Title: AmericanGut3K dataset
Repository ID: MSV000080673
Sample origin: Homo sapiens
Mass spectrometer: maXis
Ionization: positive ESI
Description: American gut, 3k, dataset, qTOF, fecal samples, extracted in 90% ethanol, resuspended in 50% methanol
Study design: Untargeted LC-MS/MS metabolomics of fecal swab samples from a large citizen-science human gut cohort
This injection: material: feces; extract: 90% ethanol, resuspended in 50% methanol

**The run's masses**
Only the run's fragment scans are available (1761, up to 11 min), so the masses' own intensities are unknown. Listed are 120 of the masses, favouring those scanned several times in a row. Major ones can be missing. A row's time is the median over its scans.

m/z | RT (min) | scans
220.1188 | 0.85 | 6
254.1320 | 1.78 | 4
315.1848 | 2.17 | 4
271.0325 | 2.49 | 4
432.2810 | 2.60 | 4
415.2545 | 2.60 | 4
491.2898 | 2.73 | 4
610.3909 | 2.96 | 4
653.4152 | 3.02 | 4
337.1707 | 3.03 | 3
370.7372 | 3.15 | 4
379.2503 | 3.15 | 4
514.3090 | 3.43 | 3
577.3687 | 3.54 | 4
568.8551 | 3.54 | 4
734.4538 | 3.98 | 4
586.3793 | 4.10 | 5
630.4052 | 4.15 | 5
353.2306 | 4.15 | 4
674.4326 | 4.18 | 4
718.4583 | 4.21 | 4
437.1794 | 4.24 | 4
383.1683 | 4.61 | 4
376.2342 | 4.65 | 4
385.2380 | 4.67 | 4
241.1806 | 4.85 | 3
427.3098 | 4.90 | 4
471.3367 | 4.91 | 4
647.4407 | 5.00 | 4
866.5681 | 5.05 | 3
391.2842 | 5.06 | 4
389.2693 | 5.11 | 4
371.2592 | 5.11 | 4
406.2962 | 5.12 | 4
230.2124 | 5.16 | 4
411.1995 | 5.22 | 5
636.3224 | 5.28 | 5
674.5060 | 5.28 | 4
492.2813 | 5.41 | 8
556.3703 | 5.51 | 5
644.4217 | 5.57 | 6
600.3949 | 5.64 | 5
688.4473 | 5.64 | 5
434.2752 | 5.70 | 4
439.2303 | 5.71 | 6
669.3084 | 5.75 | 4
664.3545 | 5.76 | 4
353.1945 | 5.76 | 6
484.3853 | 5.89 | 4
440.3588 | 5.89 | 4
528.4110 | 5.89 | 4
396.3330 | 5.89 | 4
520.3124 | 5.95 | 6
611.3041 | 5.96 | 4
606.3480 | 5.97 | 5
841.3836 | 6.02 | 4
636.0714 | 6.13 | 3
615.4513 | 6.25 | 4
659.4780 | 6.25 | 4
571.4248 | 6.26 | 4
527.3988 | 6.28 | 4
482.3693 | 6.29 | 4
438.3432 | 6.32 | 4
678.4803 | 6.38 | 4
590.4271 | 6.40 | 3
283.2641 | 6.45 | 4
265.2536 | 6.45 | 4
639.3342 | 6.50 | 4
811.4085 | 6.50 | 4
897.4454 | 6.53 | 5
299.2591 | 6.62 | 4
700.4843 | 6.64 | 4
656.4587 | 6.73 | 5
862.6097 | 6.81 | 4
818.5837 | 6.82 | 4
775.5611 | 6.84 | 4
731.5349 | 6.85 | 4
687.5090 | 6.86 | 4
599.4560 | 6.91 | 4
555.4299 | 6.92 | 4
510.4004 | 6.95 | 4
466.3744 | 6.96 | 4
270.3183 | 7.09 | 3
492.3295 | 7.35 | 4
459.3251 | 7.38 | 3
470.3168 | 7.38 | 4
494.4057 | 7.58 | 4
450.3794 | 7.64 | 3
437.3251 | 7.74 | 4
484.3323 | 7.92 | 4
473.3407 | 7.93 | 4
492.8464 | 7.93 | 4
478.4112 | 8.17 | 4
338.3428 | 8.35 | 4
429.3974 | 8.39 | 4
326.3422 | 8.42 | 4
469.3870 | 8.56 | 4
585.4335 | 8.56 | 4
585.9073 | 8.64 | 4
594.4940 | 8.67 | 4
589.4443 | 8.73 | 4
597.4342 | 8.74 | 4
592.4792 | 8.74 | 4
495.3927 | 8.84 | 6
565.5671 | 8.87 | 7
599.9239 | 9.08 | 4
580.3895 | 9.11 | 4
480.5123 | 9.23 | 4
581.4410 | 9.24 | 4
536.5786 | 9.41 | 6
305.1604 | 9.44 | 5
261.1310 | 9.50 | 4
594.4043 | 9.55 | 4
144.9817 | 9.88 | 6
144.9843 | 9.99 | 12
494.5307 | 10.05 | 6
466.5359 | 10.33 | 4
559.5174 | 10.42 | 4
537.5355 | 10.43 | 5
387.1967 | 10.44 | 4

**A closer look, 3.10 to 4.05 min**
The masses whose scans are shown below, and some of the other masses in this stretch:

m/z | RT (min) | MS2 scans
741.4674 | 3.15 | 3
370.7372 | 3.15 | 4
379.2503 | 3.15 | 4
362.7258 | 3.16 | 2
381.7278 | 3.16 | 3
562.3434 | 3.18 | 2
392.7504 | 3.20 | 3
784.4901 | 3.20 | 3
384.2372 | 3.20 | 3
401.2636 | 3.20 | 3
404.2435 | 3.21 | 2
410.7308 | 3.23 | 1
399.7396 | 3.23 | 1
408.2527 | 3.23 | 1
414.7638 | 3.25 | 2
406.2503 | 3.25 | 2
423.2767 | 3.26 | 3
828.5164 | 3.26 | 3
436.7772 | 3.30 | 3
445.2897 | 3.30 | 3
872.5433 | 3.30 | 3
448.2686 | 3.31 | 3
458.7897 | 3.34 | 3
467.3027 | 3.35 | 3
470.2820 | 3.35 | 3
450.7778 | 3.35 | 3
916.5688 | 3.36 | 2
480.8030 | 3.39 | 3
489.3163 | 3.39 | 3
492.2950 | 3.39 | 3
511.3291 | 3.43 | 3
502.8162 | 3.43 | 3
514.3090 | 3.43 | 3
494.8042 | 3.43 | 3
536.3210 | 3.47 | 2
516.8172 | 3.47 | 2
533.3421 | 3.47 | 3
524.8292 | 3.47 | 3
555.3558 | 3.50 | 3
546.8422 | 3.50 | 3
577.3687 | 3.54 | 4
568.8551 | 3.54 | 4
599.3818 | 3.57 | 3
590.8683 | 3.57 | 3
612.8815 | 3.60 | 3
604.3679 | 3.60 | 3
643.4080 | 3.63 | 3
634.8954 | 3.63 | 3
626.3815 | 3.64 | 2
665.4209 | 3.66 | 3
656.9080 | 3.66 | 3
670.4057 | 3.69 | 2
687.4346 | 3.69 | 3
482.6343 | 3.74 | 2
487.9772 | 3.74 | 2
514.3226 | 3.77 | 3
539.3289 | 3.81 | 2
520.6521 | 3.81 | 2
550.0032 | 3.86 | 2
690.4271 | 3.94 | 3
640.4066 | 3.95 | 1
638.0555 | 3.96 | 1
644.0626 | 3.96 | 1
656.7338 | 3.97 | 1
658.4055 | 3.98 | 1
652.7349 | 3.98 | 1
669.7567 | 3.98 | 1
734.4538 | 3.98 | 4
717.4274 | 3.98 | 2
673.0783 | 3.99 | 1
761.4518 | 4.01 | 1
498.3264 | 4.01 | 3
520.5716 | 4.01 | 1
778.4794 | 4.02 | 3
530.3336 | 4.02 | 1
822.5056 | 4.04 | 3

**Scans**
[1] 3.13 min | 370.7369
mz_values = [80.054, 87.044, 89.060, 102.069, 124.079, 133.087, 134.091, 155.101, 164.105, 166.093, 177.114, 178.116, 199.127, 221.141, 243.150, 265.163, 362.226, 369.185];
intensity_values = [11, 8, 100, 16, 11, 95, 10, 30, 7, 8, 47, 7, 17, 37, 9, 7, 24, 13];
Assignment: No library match. No confident formula. By mass alone: 89.060 C4H9O2+, 87.044 C4H7O2+. Often a marker: 89.060 (polyethylene glycol unit); isomers are possible.

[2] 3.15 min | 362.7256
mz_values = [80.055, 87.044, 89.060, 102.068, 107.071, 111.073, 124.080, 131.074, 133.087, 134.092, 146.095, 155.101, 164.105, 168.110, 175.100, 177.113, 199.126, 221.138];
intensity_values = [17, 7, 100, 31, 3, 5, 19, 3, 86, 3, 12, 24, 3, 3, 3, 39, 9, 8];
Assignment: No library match. No confident formula. By mass alone: 89.060 C4H9O2+, 87.044 C4H7O2+. Often a marker: 89.060 (polyethylene glycol unit); isomers are possible.

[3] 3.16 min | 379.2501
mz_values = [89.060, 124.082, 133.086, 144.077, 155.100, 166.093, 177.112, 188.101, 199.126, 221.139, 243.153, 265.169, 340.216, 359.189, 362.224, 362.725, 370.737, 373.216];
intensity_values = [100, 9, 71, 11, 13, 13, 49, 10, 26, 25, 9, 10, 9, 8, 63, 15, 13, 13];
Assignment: Ion formula probably C22H35O5+. This scan alone may not settle the call. (p = 0.71)

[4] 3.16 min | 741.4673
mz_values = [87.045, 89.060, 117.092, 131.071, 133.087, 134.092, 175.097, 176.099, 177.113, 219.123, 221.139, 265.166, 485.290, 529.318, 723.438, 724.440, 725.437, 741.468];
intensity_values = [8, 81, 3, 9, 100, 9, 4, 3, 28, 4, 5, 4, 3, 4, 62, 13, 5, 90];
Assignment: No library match. No confident formula. By mass alone: 131.071 C6H11O3+, 89.060 C4H9O2+, 87.045 C4H7O2+. Often a marker: 89.060 (polyethylene glycol unit); isomers are possible.

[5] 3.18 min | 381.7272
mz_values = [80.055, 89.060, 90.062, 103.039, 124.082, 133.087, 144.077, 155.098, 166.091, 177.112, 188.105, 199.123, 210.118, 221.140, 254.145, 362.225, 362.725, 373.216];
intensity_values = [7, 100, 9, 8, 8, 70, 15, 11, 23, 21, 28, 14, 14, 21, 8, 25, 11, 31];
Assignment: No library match. No confident formula. By mass alone: 103.039 C4H7O3+, 89.060 C4H9O2+. Often a marker: 89.060 (polyethylene glycol unit); isomers are possible.

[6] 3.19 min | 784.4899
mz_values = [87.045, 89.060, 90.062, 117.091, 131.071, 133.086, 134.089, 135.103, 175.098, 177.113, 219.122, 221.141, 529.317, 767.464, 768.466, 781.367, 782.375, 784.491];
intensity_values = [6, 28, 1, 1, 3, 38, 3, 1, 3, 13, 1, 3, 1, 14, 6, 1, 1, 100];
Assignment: Likely HO-PEG17-OH, OCCOCCOCCOCCOCCOCCOCCOCCOCCOCCOCCOCCOCCOCCOCCOCCOCCO (C34H70O18, [M+NH4]+). (p = 0.80). Class: Organooxygen compounds.
Peaks:
- 89.060: C4H9O2+ from *CCOCCO
- 767.464: C34H71O18+ (NH3 lost)
- 784.491: C34H74NO18+ (precursor)
Chance of each structure for C34H70O18 [M+NH4]+:
- 80% HO-PEG17-OH, OCCOCCOCCOCCOCCOCCOCCOCCOCCOCCOCCOCCOCCOCCOCCOCCOCCO
- 20% other

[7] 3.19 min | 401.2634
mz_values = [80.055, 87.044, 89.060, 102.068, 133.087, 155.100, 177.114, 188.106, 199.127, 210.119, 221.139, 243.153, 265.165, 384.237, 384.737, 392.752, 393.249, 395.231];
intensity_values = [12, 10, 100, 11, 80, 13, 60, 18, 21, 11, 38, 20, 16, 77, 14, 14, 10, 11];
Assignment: Ion formula probably C20H37N2O6+. This scan alone may not settle the call. (p = 0.71).
Peaks:
- 87.044: C4H7O2+
- 89.060: C4H9O2+
- 188.106: C12H14NO+
- 221.139: C10H21O5+
- 265.165: C12H25O6+
- 384.237: C20H34NO6+ (NH3 lost)

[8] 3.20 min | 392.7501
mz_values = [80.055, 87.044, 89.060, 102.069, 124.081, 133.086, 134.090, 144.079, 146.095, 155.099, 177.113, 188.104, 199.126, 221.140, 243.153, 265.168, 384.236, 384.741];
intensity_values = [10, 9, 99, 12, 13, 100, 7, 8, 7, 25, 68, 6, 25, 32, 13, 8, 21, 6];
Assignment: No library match. No confident formula. By mass alone: 89.060 C4H9O2+, 87.044 C4H7O2+. Often a marker: 89.060 (polyethylene glycol unit); isomers are possible.

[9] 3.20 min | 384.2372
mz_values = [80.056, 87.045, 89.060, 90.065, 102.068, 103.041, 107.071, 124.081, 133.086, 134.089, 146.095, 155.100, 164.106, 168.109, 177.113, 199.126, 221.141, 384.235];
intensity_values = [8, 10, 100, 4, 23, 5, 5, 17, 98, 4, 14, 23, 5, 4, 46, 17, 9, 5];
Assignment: Ion formula probably C20H34NO6+. This scan alone may not settle the call. (p = 0.86).
Peaks:
- 87.045: C4H7O2+
- 89.060: C4H9O2+
- 107.071: C4H11O3+
- 384.235: C20H34NO6+ (precursor)

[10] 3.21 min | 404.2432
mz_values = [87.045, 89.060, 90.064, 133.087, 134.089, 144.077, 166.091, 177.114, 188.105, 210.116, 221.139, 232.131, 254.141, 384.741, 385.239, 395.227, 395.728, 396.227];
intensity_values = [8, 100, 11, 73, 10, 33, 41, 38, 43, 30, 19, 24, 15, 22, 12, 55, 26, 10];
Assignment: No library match. No confident formula. By mass alone: 89.060 C4H9O2+, 87.045 C4H7O2+. Often a marker: 89.060 (polyethylene glycol unit); isomers are possible.

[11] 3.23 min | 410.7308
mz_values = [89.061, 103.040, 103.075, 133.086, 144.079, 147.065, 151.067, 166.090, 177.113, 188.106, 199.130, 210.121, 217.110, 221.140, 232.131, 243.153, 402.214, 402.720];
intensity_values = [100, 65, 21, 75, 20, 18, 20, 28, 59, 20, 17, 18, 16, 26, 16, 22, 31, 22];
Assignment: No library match. No confident formula. By mass alone: 103.040 C4H7O3+.

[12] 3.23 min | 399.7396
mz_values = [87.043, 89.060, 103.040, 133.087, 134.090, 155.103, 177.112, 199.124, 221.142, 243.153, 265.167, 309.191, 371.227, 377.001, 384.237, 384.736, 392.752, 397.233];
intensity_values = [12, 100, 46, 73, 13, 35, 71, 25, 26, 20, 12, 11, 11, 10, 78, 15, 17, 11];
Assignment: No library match. No confident formula. By mass alone: 89.060 C4H9O2+, 87.043 C4H7O2+. Often a marker: 89.060 (polyethylene glycol unit); isomers are possible.

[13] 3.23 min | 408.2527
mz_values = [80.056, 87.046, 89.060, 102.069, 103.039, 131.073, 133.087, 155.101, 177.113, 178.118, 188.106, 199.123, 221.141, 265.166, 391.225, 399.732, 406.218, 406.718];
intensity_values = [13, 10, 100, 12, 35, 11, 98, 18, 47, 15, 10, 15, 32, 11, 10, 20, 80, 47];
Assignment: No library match. No confident formula. By mass alone: 103.039 C4H7O3+, 89.060 C4H9O2+. Often a marker: 89.060 (polyethylene glycol unit); isomers are possible.

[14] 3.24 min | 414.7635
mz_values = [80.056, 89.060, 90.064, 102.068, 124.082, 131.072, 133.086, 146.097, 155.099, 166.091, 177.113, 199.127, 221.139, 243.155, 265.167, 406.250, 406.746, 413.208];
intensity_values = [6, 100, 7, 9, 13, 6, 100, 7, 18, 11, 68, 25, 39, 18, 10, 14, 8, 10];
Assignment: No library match. No confident formula. By mass alone: 146.097 C10H12N+, 89.060 C4H9O2+. Often a marker: 89.060 (polyethylene glycol unit); isomers are possible.

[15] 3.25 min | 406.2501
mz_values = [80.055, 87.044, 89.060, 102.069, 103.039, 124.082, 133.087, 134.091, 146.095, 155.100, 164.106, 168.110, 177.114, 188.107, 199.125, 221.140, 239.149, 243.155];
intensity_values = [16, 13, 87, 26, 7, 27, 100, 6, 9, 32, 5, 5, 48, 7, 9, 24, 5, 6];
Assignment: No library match. No confident formula. By mass alone: 103.039 C4H7O3+, 89.060 C4H9O2+, 87.044 C4H7O2+. Often a marker: 89.060 (polyethylene glycol unit); isomers are possible.

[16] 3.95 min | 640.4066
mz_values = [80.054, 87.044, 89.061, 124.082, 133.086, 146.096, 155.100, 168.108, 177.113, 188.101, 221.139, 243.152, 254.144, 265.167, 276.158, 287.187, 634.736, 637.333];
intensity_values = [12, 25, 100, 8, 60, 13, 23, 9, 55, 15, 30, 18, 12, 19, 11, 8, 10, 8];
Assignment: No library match. No confident formula. By mass alone: 146.096 C10H12N+, 87.044 C4H7O2+.

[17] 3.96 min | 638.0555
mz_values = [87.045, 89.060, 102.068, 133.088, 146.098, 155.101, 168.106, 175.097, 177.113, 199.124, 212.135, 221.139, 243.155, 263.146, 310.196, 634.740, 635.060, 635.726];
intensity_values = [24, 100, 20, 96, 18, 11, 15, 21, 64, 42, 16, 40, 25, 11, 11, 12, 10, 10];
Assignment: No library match. No confident formula. By mass alone: 89.060 C4H9O2+, 87.045 C4H7O2+. Often a marker: 89.060 (polyethylene glycol unit); isomers are possible.

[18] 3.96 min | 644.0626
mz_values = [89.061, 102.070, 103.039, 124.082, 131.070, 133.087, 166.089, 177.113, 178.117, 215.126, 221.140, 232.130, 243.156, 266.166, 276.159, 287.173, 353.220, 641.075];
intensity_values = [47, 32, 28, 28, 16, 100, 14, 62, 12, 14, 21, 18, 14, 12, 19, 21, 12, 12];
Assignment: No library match. No confident formula. By mass alone: 131.070 C6H11O3+, 103.039 C4H7O3+.

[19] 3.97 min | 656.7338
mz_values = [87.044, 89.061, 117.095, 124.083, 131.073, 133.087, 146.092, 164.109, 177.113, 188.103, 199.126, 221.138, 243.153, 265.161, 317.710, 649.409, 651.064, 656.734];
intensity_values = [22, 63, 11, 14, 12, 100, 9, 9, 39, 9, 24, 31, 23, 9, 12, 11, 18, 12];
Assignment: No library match. No confident formula. By mass alone: 146.092 C5H12N3O2+, 87.044 C4H7O2+.

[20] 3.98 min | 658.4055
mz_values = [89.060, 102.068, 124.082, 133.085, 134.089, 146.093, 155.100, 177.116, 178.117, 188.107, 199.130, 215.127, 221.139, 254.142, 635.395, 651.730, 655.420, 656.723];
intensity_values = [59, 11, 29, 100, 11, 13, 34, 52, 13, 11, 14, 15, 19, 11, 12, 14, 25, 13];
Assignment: Ion formula probably C30H60NO14+. This scan alone may not settle the call.

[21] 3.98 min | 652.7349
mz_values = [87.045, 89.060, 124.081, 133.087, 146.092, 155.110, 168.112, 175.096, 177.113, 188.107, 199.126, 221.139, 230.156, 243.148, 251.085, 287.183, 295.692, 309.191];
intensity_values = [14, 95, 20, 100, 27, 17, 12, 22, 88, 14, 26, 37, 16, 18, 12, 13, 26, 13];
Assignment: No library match. No confident formula. By mass alone: 168.112 C8H14N3O+, 146.092 C5H12N3O2+, 89.060 C4H9O2+, 87.045 C4H7O2+. Often a marker: 89.060 (polyethylene glycol unit); isomers are possible.

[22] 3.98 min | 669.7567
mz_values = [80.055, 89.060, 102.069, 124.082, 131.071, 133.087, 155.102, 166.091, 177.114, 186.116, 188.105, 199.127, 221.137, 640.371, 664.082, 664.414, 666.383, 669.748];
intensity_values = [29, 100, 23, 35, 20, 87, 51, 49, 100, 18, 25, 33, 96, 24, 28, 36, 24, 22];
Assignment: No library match. No confident formula. By mass alone: 131.071 C6H11O3+, 89.060 C4H9O2+. Often a marker: 89.060 (polyethylene glycol unit); isomers are possible.

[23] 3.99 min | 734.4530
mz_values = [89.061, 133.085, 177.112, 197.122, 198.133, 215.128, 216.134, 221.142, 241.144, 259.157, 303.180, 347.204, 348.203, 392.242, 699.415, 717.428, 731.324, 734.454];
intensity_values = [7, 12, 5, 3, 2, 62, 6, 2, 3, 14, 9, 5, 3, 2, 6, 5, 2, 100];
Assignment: Ion formula probably C33H68NO16+. (p = 0.90).
Peaks:
- 215.128: C11H19O4+
- 241.144: C13H21O4+
- 259.157: C16H21NO2+•
- 303.180: C15H27O6+
- 347.204: C17H31O7+
- 699.415: C33H63O15+ (H2O + NH3 lost)
- 717.428: C33H65O16+ (NH3 lost)
- 734.454: C33H68NO16+ (precursor)

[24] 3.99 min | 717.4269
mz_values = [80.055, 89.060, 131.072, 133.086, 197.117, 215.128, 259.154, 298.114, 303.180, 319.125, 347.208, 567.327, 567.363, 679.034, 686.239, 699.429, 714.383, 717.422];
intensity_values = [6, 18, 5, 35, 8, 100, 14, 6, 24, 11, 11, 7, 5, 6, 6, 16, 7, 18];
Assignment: Likely formula C33H64O16 ([M+H]+, ion C33H65O16+). This scan alone may not settle the call. (p = 0.87).
Peaks:
- 89.060: C4H9O2+
- 197.117: C11H17O3+
- 215.128: C11H19O4+
- 259.154: C13H23O5+
- 303.180: C15H27O6+
- 319.125: C10H23O11+
- 347.208: C17H31O7+
- 717.422: C33H65O16+ (precursor)
Chance of each structure for C33H64O16 [M+H]+:
- 7% O=C(O)CCCCCCCC(=O)OCCOCCOCCOCCOCCOCCOCCOCCOCCOCCOCCOCCO (in silico)
- 3% O=C(CCCCCCCC(=O)OCCOCCOCCOCCOCCOCCO)OCCOCCOCCOCCOCCOCCO (in silico)
- 90% other

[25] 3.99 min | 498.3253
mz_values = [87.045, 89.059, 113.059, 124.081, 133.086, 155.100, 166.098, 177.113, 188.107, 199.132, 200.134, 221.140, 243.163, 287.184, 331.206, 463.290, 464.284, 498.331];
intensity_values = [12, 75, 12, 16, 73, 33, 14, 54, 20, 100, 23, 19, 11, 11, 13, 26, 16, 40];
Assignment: Ion formula probably C23H48NO10+. This scan alone may not settle the call. (p = 0.73).
Peaks:
- 89.059: C4H9O2+
- 113.059: C6H9O2+
- 166.098: C10H14O2+•
- 188.107: C12H14NO+
- 199.132: C11H19O3+
- 221.140: C13H19NO2+•
- 463.290: C23H43O9+ (H2O + NH3 lost)
- 464.284: C22H42NO9+
- 498.331: C23H48NO10+ (precursor)

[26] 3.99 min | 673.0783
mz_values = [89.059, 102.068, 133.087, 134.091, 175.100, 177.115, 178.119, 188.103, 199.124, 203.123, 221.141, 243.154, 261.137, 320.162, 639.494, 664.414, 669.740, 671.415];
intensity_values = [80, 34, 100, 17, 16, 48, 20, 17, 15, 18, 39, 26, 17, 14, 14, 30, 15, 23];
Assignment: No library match. No confident formula. By mass alone: 89.059 C4H9O2+. Often a marker: 89.059 (polyethylene glycol unit); isomers are possible.

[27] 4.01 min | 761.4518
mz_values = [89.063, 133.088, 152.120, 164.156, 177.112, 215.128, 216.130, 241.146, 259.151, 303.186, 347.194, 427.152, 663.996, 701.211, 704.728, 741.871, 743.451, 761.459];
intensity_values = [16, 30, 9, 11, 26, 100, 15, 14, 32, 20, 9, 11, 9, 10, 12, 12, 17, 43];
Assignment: Composition C35H69O17+; not identified further. This scan alone may not settle the call.

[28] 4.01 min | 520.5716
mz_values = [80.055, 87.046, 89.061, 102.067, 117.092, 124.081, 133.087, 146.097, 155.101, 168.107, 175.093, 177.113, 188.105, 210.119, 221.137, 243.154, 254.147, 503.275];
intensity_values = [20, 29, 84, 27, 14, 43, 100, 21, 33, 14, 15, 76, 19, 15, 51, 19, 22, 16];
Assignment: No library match. No confident formula. By mass alone: 146.097 C10H12N+.

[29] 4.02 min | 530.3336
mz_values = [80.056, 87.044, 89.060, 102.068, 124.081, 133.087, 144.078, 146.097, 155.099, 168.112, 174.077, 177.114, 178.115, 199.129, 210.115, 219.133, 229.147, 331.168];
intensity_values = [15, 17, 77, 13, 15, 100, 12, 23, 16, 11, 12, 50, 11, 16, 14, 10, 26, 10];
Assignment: Ion formula probably C27H48NO9+.

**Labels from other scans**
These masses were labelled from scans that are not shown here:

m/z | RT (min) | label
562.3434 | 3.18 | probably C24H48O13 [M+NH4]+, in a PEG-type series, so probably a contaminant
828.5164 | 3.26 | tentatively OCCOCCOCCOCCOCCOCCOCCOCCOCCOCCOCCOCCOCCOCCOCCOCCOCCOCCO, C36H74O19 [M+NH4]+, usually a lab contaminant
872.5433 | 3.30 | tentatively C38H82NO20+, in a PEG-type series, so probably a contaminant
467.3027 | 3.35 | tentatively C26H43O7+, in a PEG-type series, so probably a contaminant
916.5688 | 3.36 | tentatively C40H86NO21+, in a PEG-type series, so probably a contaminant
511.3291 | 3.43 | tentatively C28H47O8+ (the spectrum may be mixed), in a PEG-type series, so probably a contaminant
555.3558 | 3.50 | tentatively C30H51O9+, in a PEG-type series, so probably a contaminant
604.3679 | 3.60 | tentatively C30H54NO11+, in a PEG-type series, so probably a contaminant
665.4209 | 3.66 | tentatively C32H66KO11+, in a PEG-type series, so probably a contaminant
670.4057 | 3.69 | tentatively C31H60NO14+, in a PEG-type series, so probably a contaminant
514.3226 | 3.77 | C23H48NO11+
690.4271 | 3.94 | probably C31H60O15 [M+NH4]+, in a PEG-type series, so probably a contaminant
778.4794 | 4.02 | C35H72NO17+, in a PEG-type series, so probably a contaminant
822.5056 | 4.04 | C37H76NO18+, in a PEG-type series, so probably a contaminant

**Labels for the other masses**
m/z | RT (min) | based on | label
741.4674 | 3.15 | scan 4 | unassigned
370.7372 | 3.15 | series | probably a PEG-type polymer or detergent, one of a series with steps of C2H4O
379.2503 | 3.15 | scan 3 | tentatively C22H35O5+, in a PEG-type series, so probably a contaminant
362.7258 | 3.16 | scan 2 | unassigned
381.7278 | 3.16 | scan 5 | unassigned
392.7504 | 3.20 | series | probably a PEG-type polymer or detergent, one of a series with steps of C2H4O
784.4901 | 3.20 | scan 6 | likely HO-PEG17-OH, C34H70O18 [M+NH4]+, usually a lab contaminant
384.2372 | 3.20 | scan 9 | tentatively C20H34NO6+
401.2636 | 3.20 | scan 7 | tentatively C20H37N2O6+
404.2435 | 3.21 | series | probably a PEG-type polymer or detergent, one of a series with steps of C2H4O
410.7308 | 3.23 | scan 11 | unassigned
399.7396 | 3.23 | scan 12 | unassigned
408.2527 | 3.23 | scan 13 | unassigned
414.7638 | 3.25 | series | probably a PEG-type polymer or detergent, one of a series with steps of C2H4O
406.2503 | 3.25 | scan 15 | unassigned
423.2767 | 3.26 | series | probably a PEG-type polymer or detergent, one of a series with steps of C2H4O
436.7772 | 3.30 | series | probably a PEG-type polymer or detergent, one of a series with steps of C2H4O
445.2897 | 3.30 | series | probably a PEG-type polymer or detergent, one of a series with steps of C2H4O
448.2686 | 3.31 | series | probably a PEG-type polymer or detergent, one of a series with steps of C2H4O
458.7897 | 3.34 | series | probably a PEG-type polymer or detergent, one of a series with steps of C2H4O
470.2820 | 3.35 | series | probably a PEG-type polymer or detergent, one of a series with steps of C2H4O
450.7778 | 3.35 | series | probably a PEG-type polymer or detergent, one of a series with steps of C2H4O
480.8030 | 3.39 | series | probably a PEG-type polymer or detergent, one of a series with steps of C2H4O
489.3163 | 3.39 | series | probably a PEG-type polymer or detergent, one of a series with steps of C2H4O
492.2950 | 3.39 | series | probably a PEG-type polymer or detergent, one of a series with steps of C2H4O
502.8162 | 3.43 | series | probably a PEG-type polymer or detergent, one of a series with steps of C2H4O
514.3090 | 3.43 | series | probably a PEG-type polymer or detergent, one of a series with steps of C2H4O
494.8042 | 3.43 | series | probably a PEG-type polymer or detergent, one of a series with steps of C2H4O
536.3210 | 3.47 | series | probably a PEG-type polymer or detergent, one of a series with steps of C2H4O
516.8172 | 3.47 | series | probably a PEG-type polymer or detergent, one of a series with steps of C2H4O
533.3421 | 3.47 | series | probably a PEG-type polymer or detergent, one of a series with steps of C2H4O
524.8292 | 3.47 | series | probably a PEG-type polymer or detergent, one of a series with steps of C2H4O
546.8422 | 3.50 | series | probably a PEG-type polymer or detergent, one of a series with steps of C2H4O
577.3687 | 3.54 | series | probably a PEG-type polymer or detergent, one of a series with steps of C2H4O
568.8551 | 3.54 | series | probably a PEG-type polymer or detergent, one of a series with steps of C2H4O
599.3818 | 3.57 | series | probably a PEG-type polymer or detergent, one of a series with steps of C2H4O
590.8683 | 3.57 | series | probably a PEG-type polymer or detergent, one of a series with steps of C2H4O
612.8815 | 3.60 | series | probably a PEG-type polymer or detergent, one of a series with steps of C2H4O
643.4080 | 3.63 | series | probably a PEG-type polymer or detergent, one of a series with steps of C2H4O
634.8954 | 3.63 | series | probably a PEG-type polymer or detergent, one of a series with steps of C2H4O
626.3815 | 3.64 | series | probably a PEG-type polymer or detergent, one of a series with steps of C2H4O
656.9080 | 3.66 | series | probably a PEG-type polymer or detergent, one of a series with steps of C2H4O
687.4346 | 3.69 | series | probably a PEG-type polymer or detergent, one of a series with steps of C2H4O
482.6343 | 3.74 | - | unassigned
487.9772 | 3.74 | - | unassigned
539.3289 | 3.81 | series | probably a PEG-type polymer or detergent, one of a series with steps of C2H4O
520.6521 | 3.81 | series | probably a PEG-type polymer or detergent, one of a series with steps of C2H4O
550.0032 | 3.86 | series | probably a PEG-type polymer or detergent, one of a series with steps of C2H4O
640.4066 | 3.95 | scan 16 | unassigned
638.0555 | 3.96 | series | probably a PEG-type polymer or detergent, one of a series with steps of C2H4O
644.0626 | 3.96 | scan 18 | unassigned
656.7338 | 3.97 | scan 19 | unassigned
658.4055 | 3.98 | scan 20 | tentatively C30H60NO14+
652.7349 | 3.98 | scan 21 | unassigned
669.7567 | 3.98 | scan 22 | unassigned
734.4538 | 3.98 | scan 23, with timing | probably [M+NH4]+ of the molecule that gives 717.4274 (C33H64O16), in a PEG-type series, so probably a contaminant
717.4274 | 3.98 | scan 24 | probably C33H64O16 [M+H]+, in a PEG-type series, so probably a contaminant
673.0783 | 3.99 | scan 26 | unassigned
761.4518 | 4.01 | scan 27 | probably C35H69O17+, in a PEG-type series, so probably a contaminant
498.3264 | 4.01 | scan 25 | tentatively C23H48NO10+, in a PEG-type series, so probably a contaminant
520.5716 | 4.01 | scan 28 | unassigned
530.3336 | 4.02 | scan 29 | tentatively C27H48NO9+

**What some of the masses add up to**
- At 3.98 min, 2 masses probably come from one molecule, C33H64O16, in a PEG-type series, so probably a contaminant: 717.4274 [M+H]+ and 734.4538 [M+NH4]+.